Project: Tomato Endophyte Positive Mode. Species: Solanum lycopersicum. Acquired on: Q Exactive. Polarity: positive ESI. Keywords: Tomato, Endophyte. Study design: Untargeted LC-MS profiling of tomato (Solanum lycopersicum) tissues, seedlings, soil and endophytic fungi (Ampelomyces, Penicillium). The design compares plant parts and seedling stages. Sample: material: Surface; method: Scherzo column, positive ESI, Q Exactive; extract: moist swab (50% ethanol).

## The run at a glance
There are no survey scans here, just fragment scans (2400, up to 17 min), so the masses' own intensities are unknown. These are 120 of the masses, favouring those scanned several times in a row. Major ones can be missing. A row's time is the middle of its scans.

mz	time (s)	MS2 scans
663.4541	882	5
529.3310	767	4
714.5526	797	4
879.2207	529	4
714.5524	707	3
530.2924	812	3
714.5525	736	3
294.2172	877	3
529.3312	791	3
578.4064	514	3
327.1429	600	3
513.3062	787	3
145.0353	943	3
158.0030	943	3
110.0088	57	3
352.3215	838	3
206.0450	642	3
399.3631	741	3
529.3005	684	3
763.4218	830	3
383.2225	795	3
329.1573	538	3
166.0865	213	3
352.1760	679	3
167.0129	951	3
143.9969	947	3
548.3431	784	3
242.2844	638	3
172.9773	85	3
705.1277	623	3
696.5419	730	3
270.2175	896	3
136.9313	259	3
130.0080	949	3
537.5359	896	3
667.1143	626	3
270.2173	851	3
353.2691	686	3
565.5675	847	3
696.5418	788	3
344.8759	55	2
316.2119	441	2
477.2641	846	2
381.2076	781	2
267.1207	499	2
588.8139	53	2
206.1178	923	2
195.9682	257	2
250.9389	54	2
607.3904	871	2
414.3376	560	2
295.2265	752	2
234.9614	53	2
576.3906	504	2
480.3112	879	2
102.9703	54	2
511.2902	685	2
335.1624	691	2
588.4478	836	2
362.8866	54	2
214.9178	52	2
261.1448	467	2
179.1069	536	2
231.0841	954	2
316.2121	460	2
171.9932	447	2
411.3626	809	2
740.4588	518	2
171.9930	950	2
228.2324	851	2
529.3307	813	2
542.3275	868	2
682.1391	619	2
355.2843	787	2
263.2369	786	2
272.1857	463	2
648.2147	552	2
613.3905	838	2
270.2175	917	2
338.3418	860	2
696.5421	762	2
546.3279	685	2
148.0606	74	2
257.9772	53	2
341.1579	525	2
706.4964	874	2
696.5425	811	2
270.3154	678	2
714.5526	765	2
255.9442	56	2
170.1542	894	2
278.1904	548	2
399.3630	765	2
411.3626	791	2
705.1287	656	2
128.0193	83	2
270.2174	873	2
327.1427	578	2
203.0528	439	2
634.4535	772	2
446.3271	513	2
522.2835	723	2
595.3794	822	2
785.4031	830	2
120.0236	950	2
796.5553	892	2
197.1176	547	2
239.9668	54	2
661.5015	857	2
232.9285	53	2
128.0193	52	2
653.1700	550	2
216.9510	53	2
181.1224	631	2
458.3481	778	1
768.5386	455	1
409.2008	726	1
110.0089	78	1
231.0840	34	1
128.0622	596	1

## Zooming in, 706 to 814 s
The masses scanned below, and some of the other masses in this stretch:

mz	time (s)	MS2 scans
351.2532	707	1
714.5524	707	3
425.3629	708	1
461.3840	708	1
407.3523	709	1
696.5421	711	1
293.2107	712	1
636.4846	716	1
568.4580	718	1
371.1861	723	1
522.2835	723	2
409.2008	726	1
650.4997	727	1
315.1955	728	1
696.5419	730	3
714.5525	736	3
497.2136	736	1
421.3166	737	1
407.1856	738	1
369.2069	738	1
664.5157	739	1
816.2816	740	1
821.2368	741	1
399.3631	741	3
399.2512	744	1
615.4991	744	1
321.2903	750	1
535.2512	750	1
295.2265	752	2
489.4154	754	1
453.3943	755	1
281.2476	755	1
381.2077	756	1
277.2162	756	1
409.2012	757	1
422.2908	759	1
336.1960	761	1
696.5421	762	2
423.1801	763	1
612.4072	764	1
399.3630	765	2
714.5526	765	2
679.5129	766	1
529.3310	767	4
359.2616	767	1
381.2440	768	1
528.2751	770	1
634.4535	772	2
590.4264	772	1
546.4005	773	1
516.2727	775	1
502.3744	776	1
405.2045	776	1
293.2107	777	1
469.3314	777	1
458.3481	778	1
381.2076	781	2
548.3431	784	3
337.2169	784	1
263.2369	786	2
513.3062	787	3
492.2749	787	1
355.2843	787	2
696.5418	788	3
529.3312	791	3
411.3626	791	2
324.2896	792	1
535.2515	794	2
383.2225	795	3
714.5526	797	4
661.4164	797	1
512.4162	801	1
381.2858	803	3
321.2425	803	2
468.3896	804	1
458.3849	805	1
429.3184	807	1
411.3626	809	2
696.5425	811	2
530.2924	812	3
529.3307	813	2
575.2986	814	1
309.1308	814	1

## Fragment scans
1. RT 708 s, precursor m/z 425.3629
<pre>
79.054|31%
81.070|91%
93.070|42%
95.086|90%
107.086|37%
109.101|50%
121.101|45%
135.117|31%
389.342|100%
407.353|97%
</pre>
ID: Composition C26H49O4+; not identified further. Estimated probability 0.98.
Assigned peaks: 79.054 C6H7+; 81.070 C6H9+; 93.070 C7H9+; 95.086 C7H11+; 107.086 C8H11+; 109.101 C8H13+; 121.101 C9H13+; 135.117 C10H15+; 389.342 C26H45O2+ (2 H2O lost); 407.353 C26H47O3+ (H2O lost)

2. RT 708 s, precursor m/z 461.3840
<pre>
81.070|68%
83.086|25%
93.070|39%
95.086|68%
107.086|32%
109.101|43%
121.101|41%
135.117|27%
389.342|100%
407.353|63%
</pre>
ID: Ion C26H53O6+, likely [M+H]+ of C26H52O6; structure open. Estimated probability 0.92.
Chance of each structure for C26H52O6 [M+H]+: 2,16,17,21-tetrahydroxyhexacosanoic acid, CCCCCC(O)CCCC(O)C(O)CCCCCCCCCCCCCC(O)C(=O)O (0.11); [1,2,2,3,3-pentakis(hydroxymethyl)cycloicosyl]methanol, OCC1(CO)CCCCCCCCCCCCCCCCCC(CO)(CO)C1(CO)CO (0.03); something else (0.86)
Assigned peaks: 81.070 C6H9+; 83.086 C6H11+; 93.070 C7H9+; 95.086 C7H11+; 107.086 C8H11+; 109.101 C8H13+; 121.101 C9H13+; 135.117 C10H15+; 389.342 C26H45O2+; 407.353 C26H47O3+ (3 H2O lost)

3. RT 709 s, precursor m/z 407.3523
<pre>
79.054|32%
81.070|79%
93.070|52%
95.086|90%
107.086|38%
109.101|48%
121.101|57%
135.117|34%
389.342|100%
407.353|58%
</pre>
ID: Composition C26H47O3+; not identified further. Estimated probability 0.99.
Assigned peaks: 79.054 C6H7+; 81.070 C6H9+; 93.070 C7H9+; 95.086 C7H11+; 107.086 C8H11+; 109.101 C8H13+; 121.101 C9H13+; 135.117 C10H15+; 389.342 C26H45O2+ (H2O lost); 407.353 C26H47O3+ precursor

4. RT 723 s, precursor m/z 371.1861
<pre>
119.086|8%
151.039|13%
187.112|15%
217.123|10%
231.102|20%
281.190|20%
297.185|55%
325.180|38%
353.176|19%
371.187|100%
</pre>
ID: Ion formula probably C22H27O5+. Estimated probability 0.74.
Assigned peaks: 119.086 C9H11+; 151.039 C8H7O3+; 187.112 C13H15O+ (C9H12O4 lost); 217.123 C14H17O2+ (C8H10O3 lost); 231.102 C14H15O3+ (C8H12O2 lost); 281.190 C20H25O+ (C2H2O4 lost); 297.185 C20H25O2+ (C2H2O3 lost); 325.180 C21H25O3+ (CH2O2 lost); 353.176 C22H25O4+ (H2O lost); 371.187 C22H27O5+ precursor

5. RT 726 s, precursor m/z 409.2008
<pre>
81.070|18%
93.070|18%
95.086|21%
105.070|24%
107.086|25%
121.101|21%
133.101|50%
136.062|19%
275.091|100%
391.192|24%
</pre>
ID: Composition C25H29O5+; not identified further. Estimated probability 0.98.
Assigned peaks: 81.070 C6H9+; 93.070 C7H9+; 95.086 C7H11+; 105.070 C8H9+; 107.086 C8H11+; 121.101 C9H13+; 133.101 C10H13+; 275.091 C15H15O5+ (C10H14 lost); 391.192 C25H27O4+ (H2O lost)

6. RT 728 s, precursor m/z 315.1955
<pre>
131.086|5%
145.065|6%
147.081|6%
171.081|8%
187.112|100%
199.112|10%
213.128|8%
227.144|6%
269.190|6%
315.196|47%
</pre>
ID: Level 2: 1,4a-dimethyl-9-oxo-7-propan-2-yl-3,4,10,10a-tetrahydro-2H-phenanthrene-1-carboxylic acid | C20H26O3 | [M+H]+ | CC(C)c1ccc2c(c1)C(=O)CC1C(C)(C(=O)O)CCCC21C Isomers are not excluded.
Assigned peaks: 131.086 C10H11+ (C10H16O3 lost); 145.065 C10H9O+ (C10H18O2 lost); 147.081 C10H11O+ (C10H16O2 lost); 171.081 C12H11O+ (C8H16O2 lost); 187.112 C13H15O+ (C7H12O2 lost); 199.112 C14H15O+ (C6H12O2 lost); 213.128 C15H17O+ (C5H10O2 lost); 227.144 C16H19O+ (C4H8O2 lost); 269.190 C19H25O+ (CH2O2 lost); 315.196 C20H27O3+ precursor

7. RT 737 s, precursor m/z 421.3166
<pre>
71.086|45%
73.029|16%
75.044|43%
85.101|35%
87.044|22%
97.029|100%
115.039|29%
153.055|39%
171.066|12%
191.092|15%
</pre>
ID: Ion C22H45O7+, likely [M+H]+ of C22H44O7; structure open. Estimated probability 0.92.
Chance of each structure for C22H44O7 [M+H]+: CCCCCCCCCCCCCCOCC(O)COC1C(O)C(O)C(O)C1O (in silico) (0.14); something else (0.86)
Assigned peaks: 71.086 C5H11+; 73.029 C3H5O2+; 75.044 C3H7O2+; 85.101 C6H13+; 87.044 C4H7O2+; 97.029 C5H5O2+; 115.039 C5H7O3+; 153.055 C8H9O3+; 171.066 C8H11O4+; 191.092 C8H15O5+

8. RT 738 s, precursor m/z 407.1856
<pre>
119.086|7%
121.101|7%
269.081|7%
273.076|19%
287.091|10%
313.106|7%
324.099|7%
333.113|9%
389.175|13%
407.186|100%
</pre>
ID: Composition C25H27O5+; not identified further. Estimated probability 0.99.
Assigned peaks: 119.086 C9H11+; 121.101 C9H13+; 269.081 C16H13O4+ (C9H14O lost); 273.076 C15H13O5+ (C10H14 lost); 287.091 C16H15O5+ (C9H12 lost); 313.106 C18H17O5+ (C7H10 lost); 324.099 C19H16O5+•; 333.113 C21H17O4+ (C4H10O lost); 389.175 C25H25O4+ (H2O lost); 407.186 C25H27O5+ precursor

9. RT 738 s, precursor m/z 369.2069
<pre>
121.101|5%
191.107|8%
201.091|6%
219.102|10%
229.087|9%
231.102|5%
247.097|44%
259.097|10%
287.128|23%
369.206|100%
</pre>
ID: Ion formula probably C23H29O4+. Estimated probability 0.54.
Assigned peaks: 121.101 C9H13+; 191.107 C12H15O2+ (C11H14O2 lost); 201.091 C13H13O2+ (C10H16O2 lost); 219.102 C13H15O3+ (C10H14O lost); 229.087 C14H13O3+ (C9H16O lost); 231.102 C14H15O3+ (C9H14O lost); 247.097 C14H15O4+ (C9H14 lost); 259.097 C15H15O4+ (C8H14 lost); 287.128 C17H19O4+ (C6H10 lost); 369.206 C23H29O4+ precursor

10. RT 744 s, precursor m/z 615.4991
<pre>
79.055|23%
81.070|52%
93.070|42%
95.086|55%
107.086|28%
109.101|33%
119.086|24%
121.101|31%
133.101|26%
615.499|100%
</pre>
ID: Ion C39H67O5+, likely [M+H]+ of C39H66O5; structure open. Estimated probability 0.87.
Assigned peaks: 79.055 C6H7+; 81.070 C6H9+; 93.070 C7H9+; 95.086 C7H11+; 107.086 C8H11+; 109.101 C8H13+; 119.086 C9H11+; 121.101 C9H13+; 133.101 C10H13+; 615.499 C39H67O5+ precursor

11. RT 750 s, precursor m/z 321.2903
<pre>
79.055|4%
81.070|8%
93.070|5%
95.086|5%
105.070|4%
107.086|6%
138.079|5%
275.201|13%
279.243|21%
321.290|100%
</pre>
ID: Ion formula probably C20H37N2O+. This spectrum alone may not be enough to confirm it. Estimated probability 0.51.
Assigned peaks: 79.055 C6H7+; 81.070 C6H9+; 93.070 C7H9+; 95.086 C7H11+; 105.070 C8H9+; 107.086 C8H11+; 138.079 C7H10N2O+•; 279.243 C17H31N2O+ (C3H6 lost); 321.290 C20H37N2O+ precursor

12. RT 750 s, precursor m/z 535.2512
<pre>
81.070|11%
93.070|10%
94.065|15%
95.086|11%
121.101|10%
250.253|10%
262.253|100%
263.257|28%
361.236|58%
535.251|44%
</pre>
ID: Ion C26H40NaO10+, likely [M+Na]+ of C26H40O10; structure open. Much of the strong signal is not assigned to this ion.

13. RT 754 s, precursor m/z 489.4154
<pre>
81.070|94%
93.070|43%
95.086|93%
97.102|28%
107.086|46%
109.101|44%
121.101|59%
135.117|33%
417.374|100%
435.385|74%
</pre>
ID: Ion C28H57O6+, likely [M+H]+ of C28H56O6; structure open. Estimated probability 0.99.
Chance of each structure for C28H56O6 [M+H]+: Tetrasclerol G, CCCCCCCCCCCCCC(O)C(O)CCC(O)C(O)CCCCCCCCC(=O)O (0.21); cyclooctacosane-1,1,2,2,3,3-hexol, OC1(O)CCCCCCCCCCCCCCCCCCCCCCCCCC(O)(O)C1(O)O (0.04); something else (0.75)
Assigned peaks: 81.070 C6H9+; 93.070 C7H9+; 95.086 C7H11+; 97.102 C7H13+; 107.086 C8H11+; 109.101 C8H13+; 121.101 C9H13+; 135.117 C10H15+; 417.374 C28H49O2+; 435.385 C28H51O3+ (3 H2O lost)

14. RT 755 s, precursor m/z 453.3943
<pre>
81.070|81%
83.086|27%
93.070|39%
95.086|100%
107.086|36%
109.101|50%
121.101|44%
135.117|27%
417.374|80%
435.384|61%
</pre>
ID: Comes out with scan 13, and together they fit one molecule, C28H56O6, as [M+H]+ there and [M+H-2H2O]+ here. So this ion is probably C28H53O4+.
Assigned peaks: 81.070 C6H9+; 83.086 C6H11+; 93.070 C7H9+; 95.086 C7H11+; 107.086 C8H11+; 109.101 C8H13+; 121.101 C9H13+; 135.117 C10H15+; 417.374 C28H49O2+ (2 H2O lost); 435.384 C28H51O3+ (H2O lost)

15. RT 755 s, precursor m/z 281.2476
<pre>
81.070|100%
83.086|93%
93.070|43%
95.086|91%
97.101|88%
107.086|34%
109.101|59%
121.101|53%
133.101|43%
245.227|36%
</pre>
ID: Composition C18H33O2+; not identified further. Estimated probability 1.00.
Assigned peaks: 81.070 C6H9+; 83.086 C6H11+ (C12H22O2 lost); 93.070 C7H9+ (C11H24O2 lost); 95.086 C7H11+ (C11H22O2 lost); 97.101 C7H13+ (C11H20O2 lost); 107.086 C8H11+ (C10H22O2 lost); 109.101 C8H13+ (C10H20O2 lost); 121.101 C9H13+ (C9H20O2 lost); 133.101 C10H13+; 245.227 C18H29+ (2 H2O lost)

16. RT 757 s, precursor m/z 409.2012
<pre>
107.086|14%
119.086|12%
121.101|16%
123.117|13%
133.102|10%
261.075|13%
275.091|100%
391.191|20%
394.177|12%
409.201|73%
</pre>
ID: Composition C25H29O5+; not identified further. Estimated probability 0.98.
Assigned peaks: 107.086 C8H11+; 119.086 C9H11+; 121.101 C9H13+; 123.117 C9H15+; 133.102 C10H13+; 261.075 C14H13O5+ (C11H16 lost); 275.091 C15H15O5+ (C10H14 lost); 391.191 C25H27O4+ (H2O lost); 394.177 C24H26O5+•; 409.201 C25H29O5+ precursor

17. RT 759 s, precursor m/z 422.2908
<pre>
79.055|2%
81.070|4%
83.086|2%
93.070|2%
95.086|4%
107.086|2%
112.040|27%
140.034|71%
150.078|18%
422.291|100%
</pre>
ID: Ion C24H40NO5+, likely [M+H]+ of C24H39NO5; structure open. Estimated probability 0.85.
Assigned peaks: 81.070 C6H9+; 95.086 C7H11+; 112.040 C5H6NO2+; 140.034 C6H6NO3+; 422.291 C24H40NO5+ precursor

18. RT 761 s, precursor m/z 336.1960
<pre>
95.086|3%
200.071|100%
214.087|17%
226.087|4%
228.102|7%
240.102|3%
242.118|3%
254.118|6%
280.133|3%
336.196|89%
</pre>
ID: Composition C22H26NO2+; not identified further. Estimated probability 1.00.
Assigned peaks: 200.071 C12H10NO2+ (C10H16 lost); 214.087 C13H12NO2+ (C9H14 lost); 228.102 C14H14NO2+ (C8H12 lost); 254.118 C16H16NO2+ (C6H10 lost); 336.196 C22H26NO2+ precursor

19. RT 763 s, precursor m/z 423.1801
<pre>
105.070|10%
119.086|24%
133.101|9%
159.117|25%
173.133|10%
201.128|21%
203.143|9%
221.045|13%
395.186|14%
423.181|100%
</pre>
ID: Ion formula probably C25H27O6+. Estimated probability 0.78.
Assigned peaks: 105.070 C8H9+; 119.086 C9H11+; 133.101 C10H13+; 159.117 C12H15+; 173.133 C13H17+; 201.128 C14H17O+; 203.143 C14H19O+; 221.045 C11H9O5+; 395.186 C24H27O5+ (CO lost); 423.181 C25H27O6+ precursor

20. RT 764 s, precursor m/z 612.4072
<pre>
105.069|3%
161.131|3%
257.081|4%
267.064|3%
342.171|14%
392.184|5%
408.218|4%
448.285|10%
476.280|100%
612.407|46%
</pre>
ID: Ion formula probably C31H59NNaO9+. Another ion of the same compound would help confirm this.

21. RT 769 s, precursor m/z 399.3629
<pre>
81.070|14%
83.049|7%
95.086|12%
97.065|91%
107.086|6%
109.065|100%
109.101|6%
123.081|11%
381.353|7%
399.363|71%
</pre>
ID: Tentatively campest-4-en-3-one, CC(C)C(C)CCC(C)C1CCC2C3CCC4=CC(=O)CCC4(C)C3CCC12C (C28H46O, [M+H]+). Estimated probability 0.70. Class: Steroids and steroid derivatives.
Chance of each structure for C28H46O [M+H]+: campest-4-en-3-one, CC(C)C(C)CCC(C)C1CCC2C3CCC4=CC(=O)CCC4(C)C3CCC12C (0.70); CCC(C)CCCC(C)C1CCC2C3CCC4=CC(=O)CCC4(C)C3CCC12C (0.03); something else (0.27)
Assigned peaks: 81.070 C6H9+; 83.049 C5H7O+; 95.086 C7H11+; 97.065 C6H9O+; 107.086 C8H11+; 109.065 C7H9O+; 109.101 C8H13+; 123.081 C8H11O+; 381.353 C28H45+ (H2O lost); 399.363 C28H47O+ precursor

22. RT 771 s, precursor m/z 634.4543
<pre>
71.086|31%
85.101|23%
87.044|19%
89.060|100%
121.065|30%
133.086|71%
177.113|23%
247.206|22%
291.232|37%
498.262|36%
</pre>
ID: Nonoxynol-9, C33H60O10, [M+NH4]+, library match (level 2). SMILES CCCCCCCCCc1ccc(OCCOCCOCCOCCOCCOCCOCCOCCOCCO)cc1.
Assigned peaks: 71.086 C5H11+ (*CCCCC); 85.101 C6H13+ (*CCCCCC); 87.044 C4H7O2+; 89.060 C4H9O2+ (*CCOCCO); 121.065 C8H9O+; 133.086 C6H13O3+ (*CCOCCOCCO); 177.113 C8H17O4+ (*CCOCCOCCOCCO); 247.206 C17H27O+ (*CCOc1ccc(CCCCCCCCC)cc1); 291.232 C19H31O2+ (*CCOCCOc1ccc(CCCCCCCCC)cc1)

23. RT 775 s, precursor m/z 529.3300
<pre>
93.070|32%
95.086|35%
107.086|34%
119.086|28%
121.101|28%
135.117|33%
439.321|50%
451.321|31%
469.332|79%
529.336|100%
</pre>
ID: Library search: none. Formula candidates: C28H50O7P+ 0.36; C35H45O4+ 0.15. By mass alone: 135.117 C10H15+, 121.101 C9H13+, 119.086 C9H11+, 107.086 C8H11+, 95.086 C7H11+, 93.070 C7H9+.

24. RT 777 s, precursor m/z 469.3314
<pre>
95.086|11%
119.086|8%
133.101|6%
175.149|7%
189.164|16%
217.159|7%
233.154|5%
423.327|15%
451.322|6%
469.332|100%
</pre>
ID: Composition C30H45O4+; not identified further. Estimated probability 1.00.
Assigned peaks: 95.086 C7H11+; 119.086 C9H11+; 133.101 C10H13+; 175.149 C13H19+; 189.164 C14H21+; 217.159 C15H21O+; 233.154 C15H21O2+; 423.327 C29H43O2+ (CH2O2 lost); 451.322 C30H43O3+ (H2O lost); 469.332 C30H45O4+ precursor

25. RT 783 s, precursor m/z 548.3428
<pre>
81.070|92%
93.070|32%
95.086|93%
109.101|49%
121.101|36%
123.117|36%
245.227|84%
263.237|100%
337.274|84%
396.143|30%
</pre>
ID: Ion C27H50NO10+, likely [M+NH4]+ of C27H46O10; structure open. Estimated probability 0.92. Class: Fatty Acyls.
Assigned peaks: 81.070 C6H9+; 93.070 C7H9+; 95.086 C7H11+; 109.101 C8H13+; 121.101 C9H13+; 123.117 C9H15+; 245.227 C18H29+; 263.237 C18H31O+; 337.274 C21H37O3+

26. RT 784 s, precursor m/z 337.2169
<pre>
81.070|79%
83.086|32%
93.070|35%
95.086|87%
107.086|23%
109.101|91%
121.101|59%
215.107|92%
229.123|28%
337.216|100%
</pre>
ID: Composition C23H29O2+; not identified further. Estimated probability 0.98.
Assigned peaks: 81.070 C6H9+; 83.086 C6H11+; 93.070 C7H9+; 95.086 C7H11+; 107.086 C8H11+; 109.101 C8H13+; 121.101 C9H13+; 215.107 C14H15O2+ (C9H14 lost); 229.123 C15H17O2+ (C8H12 lost); 337.216 C23H29O2+ precursor

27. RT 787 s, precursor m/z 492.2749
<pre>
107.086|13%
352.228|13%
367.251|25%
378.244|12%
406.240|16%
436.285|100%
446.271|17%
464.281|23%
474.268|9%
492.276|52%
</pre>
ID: Ion formula probably C30H38NO5+. Estimated probability 0.54.
Assigned peaks: 107.086 C8H11+; 352.228 C23H30NO2+ (C7H8O3 lost); 367.251 C24H33NO2+•; 378.244 C25H32NO2+ (C5H6O3 lost); 406.240 C26H32NO3+ (C4H6O2 lost); 436.285 C28H38NO3+ (C2O2 lost); 446.271 C29H36NO3+ (CH2O2 lost); 464.281 C29H38NO4+ (CO lost); 492.276 C30H38NO5+ precursor

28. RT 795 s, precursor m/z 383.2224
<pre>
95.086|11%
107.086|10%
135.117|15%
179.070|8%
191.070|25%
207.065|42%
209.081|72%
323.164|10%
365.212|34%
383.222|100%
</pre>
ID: Level 4: C24H31O4+.
Assigned peaks: 95.086 C7H11+; 107.086 C8H11+; 135.117 C10H15+; 179.070 C10H11O3+; 191.070 C11H11O3+ (C13H20O lost); 207.065 C11H11O4+ (C13H20 lost); 209.081 C11H13O4+ (C13H18 lost); 323.164 C21H23O3+ (C3H8O lost); 365.212 C24H29O3+ (H2O lost); 383.222 C24H31O4+ precursor

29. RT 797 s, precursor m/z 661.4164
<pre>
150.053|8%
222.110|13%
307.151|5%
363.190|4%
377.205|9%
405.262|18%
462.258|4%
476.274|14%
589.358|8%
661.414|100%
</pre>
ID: Ion C33H58N4NaO8+, likely [M+Na]+ of C33H58N4O8; structure open. Estimated probability 0.82.
Chance of each structure for C33H58N4O8 [M+Na]+: Sporidesmolide-I, CC(C)CC1N=C(O)C(C(C)C)N=C(O)C(C(C)C)OC(=O)C(CC(C)C)N(C)C(=O)C(C(C)C)N=C(O)C(C(C)C)OC1=O (0.15); CC(C)CC1NC(=O)C(C(C)C)NC(=O)CC(C)COC(=O)C(CC(C)C)N(C)C(=O)C(C(C)C)NC(=O)C(C(C)C)OC1=O (0.14); something else (0.71)
Assigned peaks: 150.053 C6H9NNaO2+; 222.110 C10H17NNaO3+; 661.414 C33H58N4NaO8+ precursor

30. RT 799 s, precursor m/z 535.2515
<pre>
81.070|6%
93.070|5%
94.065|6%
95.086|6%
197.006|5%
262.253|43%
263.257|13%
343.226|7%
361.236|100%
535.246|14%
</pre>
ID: Ion C26H40NaO10+, likely [M+Na]+ of C26H40O10; structure open. Estimated probability 0.98.
Assigned peaks: 81.070 C6H9+; 93.070 C7H9+; 95.086 C7H11+; 197.006 C6H6NaO6+; 361.236 C20H34NaO4+ (C6H6O6 lost); 535.246 C26H40NaO10+ precursor

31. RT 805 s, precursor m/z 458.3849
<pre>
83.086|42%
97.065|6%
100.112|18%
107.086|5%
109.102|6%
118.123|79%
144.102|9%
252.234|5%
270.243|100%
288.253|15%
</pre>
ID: Ion C26H52NO5+, likely [M+H]+ of C26H51NO5; structure open. Estimated probability 0.95.
Assigned peaks: 83.086 C6H11+; 97.065 C6H9O+; 100.112 C6H14N+; 107.086 C8H11+; 109.102 C8H13+; 118.123 C6H16NO+; 144.102 C7H14NO2+; 252.234 C16H30NO+; 270.243 C16H32NO2+ (C10H20O3 lost); 288.253 C16H34NO3+ (C10H18O2 lost)

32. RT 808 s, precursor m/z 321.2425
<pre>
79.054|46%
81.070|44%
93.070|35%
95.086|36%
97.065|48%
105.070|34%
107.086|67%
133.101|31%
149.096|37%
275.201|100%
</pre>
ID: Tentatively the lipid FA 18:4;O ethyl ester (C20H32O3, [M+H]+). Estimated probability 0.69.
Assigned peaks: 79.054 C6H7+; 81.070 C6H9+; 93.070 C7H9+; 95.086 C7H11+; 97.065 C6H9O+; 105.070 C8H9+; 107.086 C8H11+; 133.101 C10H13+ (C10H20O3 lost); 149.096 C10H13O+ (C10H20O2 lost); 275.201 C18H27O2+ (C2H6O lost)

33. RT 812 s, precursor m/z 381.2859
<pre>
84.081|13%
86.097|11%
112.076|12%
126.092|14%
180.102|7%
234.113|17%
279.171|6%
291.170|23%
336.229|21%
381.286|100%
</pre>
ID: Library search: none. Formula candidates: C20H37N4O3+ 0.08. Neutral losses: C2H7N to 336.229. By mass alone: 86.097 C5H12N+, 84.081 C5H10N+. Commonly read as 86.097 (leucine or isoleucine immonium), 84.081 (lysine or pipecolate immonium), though other structures fit.

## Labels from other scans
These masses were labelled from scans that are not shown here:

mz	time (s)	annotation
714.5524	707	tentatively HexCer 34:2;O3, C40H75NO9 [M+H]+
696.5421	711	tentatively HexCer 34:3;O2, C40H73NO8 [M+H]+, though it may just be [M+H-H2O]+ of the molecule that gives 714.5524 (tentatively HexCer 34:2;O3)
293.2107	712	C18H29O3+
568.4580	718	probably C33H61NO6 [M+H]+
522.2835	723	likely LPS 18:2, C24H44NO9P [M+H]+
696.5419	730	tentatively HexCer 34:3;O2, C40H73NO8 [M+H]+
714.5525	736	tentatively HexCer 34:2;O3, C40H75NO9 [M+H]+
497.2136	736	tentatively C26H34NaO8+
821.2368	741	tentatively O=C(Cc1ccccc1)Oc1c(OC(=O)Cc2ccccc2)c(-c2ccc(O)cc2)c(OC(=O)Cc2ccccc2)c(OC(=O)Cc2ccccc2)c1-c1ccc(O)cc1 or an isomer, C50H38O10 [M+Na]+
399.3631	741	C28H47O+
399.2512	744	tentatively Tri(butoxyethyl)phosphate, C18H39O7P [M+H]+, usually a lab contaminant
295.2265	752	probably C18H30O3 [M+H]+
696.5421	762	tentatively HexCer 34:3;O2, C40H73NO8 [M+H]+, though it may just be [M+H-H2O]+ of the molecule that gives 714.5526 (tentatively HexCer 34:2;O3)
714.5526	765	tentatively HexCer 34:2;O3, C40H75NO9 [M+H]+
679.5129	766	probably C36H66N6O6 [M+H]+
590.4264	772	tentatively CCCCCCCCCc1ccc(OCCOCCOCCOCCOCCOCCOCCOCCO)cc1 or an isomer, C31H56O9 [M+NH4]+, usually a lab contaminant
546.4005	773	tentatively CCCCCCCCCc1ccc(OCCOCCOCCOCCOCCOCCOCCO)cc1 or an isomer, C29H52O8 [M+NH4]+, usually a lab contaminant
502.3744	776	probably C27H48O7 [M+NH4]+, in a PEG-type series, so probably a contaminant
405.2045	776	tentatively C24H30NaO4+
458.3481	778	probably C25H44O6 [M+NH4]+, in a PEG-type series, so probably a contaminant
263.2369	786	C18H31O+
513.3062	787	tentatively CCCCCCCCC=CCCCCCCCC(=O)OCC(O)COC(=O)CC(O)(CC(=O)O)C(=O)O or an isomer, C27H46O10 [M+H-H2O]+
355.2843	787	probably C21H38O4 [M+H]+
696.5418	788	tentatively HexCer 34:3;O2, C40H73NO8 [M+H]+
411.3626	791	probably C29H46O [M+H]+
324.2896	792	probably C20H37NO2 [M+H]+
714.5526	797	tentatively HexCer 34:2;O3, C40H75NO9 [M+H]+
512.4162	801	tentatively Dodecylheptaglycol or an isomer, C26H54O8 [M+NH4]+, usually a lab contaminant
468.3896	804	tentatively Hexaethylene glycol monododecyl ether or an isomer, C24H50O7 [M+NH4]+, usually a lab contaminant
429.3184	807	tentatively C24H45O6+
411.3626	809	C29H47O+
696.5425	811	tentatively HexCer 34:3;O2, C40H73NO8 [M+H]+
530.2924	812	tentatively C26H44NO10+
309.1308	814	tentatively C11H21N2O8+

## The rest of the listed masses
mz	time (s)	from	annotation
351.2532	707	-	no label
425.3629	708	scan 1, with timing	probably [M+H-2H2O]+ of the molecule that gives 461.3840 (C26H52O6)
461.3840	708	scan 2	probably C26H52O6 [M+H]+
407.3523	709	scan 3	C26H47O3+
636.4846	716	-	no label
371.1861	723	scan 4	tentatively C22H27O5+
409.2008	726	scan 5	C25H29O5+
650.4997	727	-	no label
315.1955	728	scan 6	putatively 1,4a-dimethyl-9-oxo-7-propan-2-yl-3,4,10,10a-tetrahydro-2H-phenanthrene-1-carboxylic acid, C20H26O3 [M+H]+
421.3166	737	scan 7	probably C22H44O7 [M+H]+
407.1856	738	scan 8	C25H27O5+
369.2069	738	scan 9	tentatively C23H29O4+
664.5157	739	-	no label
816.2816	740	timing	probably [M+NH4]+ of the molecule that gives 821.2368 (C50H38O10)
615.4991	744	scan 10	probably C39H66O5 [M+H]+
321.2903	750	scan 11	tentatively C20H37N2O+
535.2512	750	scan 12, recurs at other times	probably C26H40O10 [M+Na]+ (the spectrum may be mixed) (perhaps background, or a peak's tail)
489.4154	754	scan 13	probably C28H56O6 [M+H]+
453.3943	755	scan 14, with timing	probably [M+H-2H2O]+ of the molecule that gives 489.4154 (C28H56O6)
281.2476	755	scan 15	C18H33O2+
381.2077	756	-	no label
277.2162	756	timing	probably [M+H-H2O]+ of the molecule that gives 295.2265 (C18H30O3)
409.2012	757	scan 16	C25H29O5+
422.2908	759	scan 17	probably C24H39NO5 [M+H]+
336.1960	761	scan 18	C22H26NO2+
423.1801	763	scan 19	tentatively C25H27O6+
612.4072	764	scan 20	tentatively C31H59NNaO9+
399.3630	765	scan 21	tentatively campest-4-en-3-one, C28H46O [M+H]+
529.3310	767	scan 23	no label
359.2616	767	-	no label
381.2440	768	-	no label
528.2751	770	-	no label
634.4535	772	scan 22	putatively Nonoxynol-9, C33H60O10 [M+NH4]+, usually a lab contaminant
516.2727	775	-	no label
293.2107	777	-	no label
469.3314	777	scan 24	C30H45O4+
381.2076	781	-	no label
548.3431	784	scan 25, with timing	probably [M+NH4]+ of the molecule that gives 513.3062 (C27H46O10)
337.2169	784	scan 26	C23H29O2+
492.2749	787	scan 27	tentatively C30H38NO5+
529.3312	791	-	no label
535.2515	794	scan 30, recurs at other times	probably C26H40O10 [M+Na]+ (perhaps background, or a peak's tail)
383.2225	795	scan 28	C24H31O4+
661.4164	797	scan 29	probably C33H58N4O8 [M+Na]+
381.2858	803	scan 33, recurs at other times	no label (perhaps background, or a peak's tail)
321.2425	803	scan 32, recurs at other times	tentatively FA 18:4;O ethyl ester, C20H32O3 [M+H]+ (perhaps background, or a peak's tail)
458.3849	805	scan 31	probably C26H51NO5 [M+H]+
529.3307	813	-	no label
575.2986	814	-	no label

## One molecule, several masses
- At 708 s, 2 masses probably come from one molecule, C26H52O6: 461.3840 [M+H]+ and 425.3629 [M+H-2H2O]+.
- At 741 s, 2 masses probably come from one molecule, tentatively O=C(Cc1ccccc1)Oc1c(OC(=O)Cc2ccccc2)c(-c2ccc(O)cc2)c(OC(=O)Cc2ccccc2)c(OC(=O)Cc2ccccc2)c1-c1ccc(O)cc1 or an isomer (C50H38O10): 821.2368 [M+Na]+ and 816.2816 [M+NH4]+.
- At 752 s, 2 masses probably come from one molecule, C18H30O3: 295.2265 [M+H]+ and 277.2162 [M+H-H2O]+.
- At 754 s, 2 masses probably come from one molecule, C28H56O6: 489.4154 [M+H]+ and 453.3943 [M+H-2H2O]+.
- At 787 s, 2 masses probably come from one molecule, tentatively CCCCCCCCC=CCCCCCCCC(=O)OCC(O)COC(=O)CC(O)(CC(=O)O)C(=O)O or an isomer (C27H46O10): 513.3062 [M+H-H2O]+ and 548.3431 [M+NH4]+.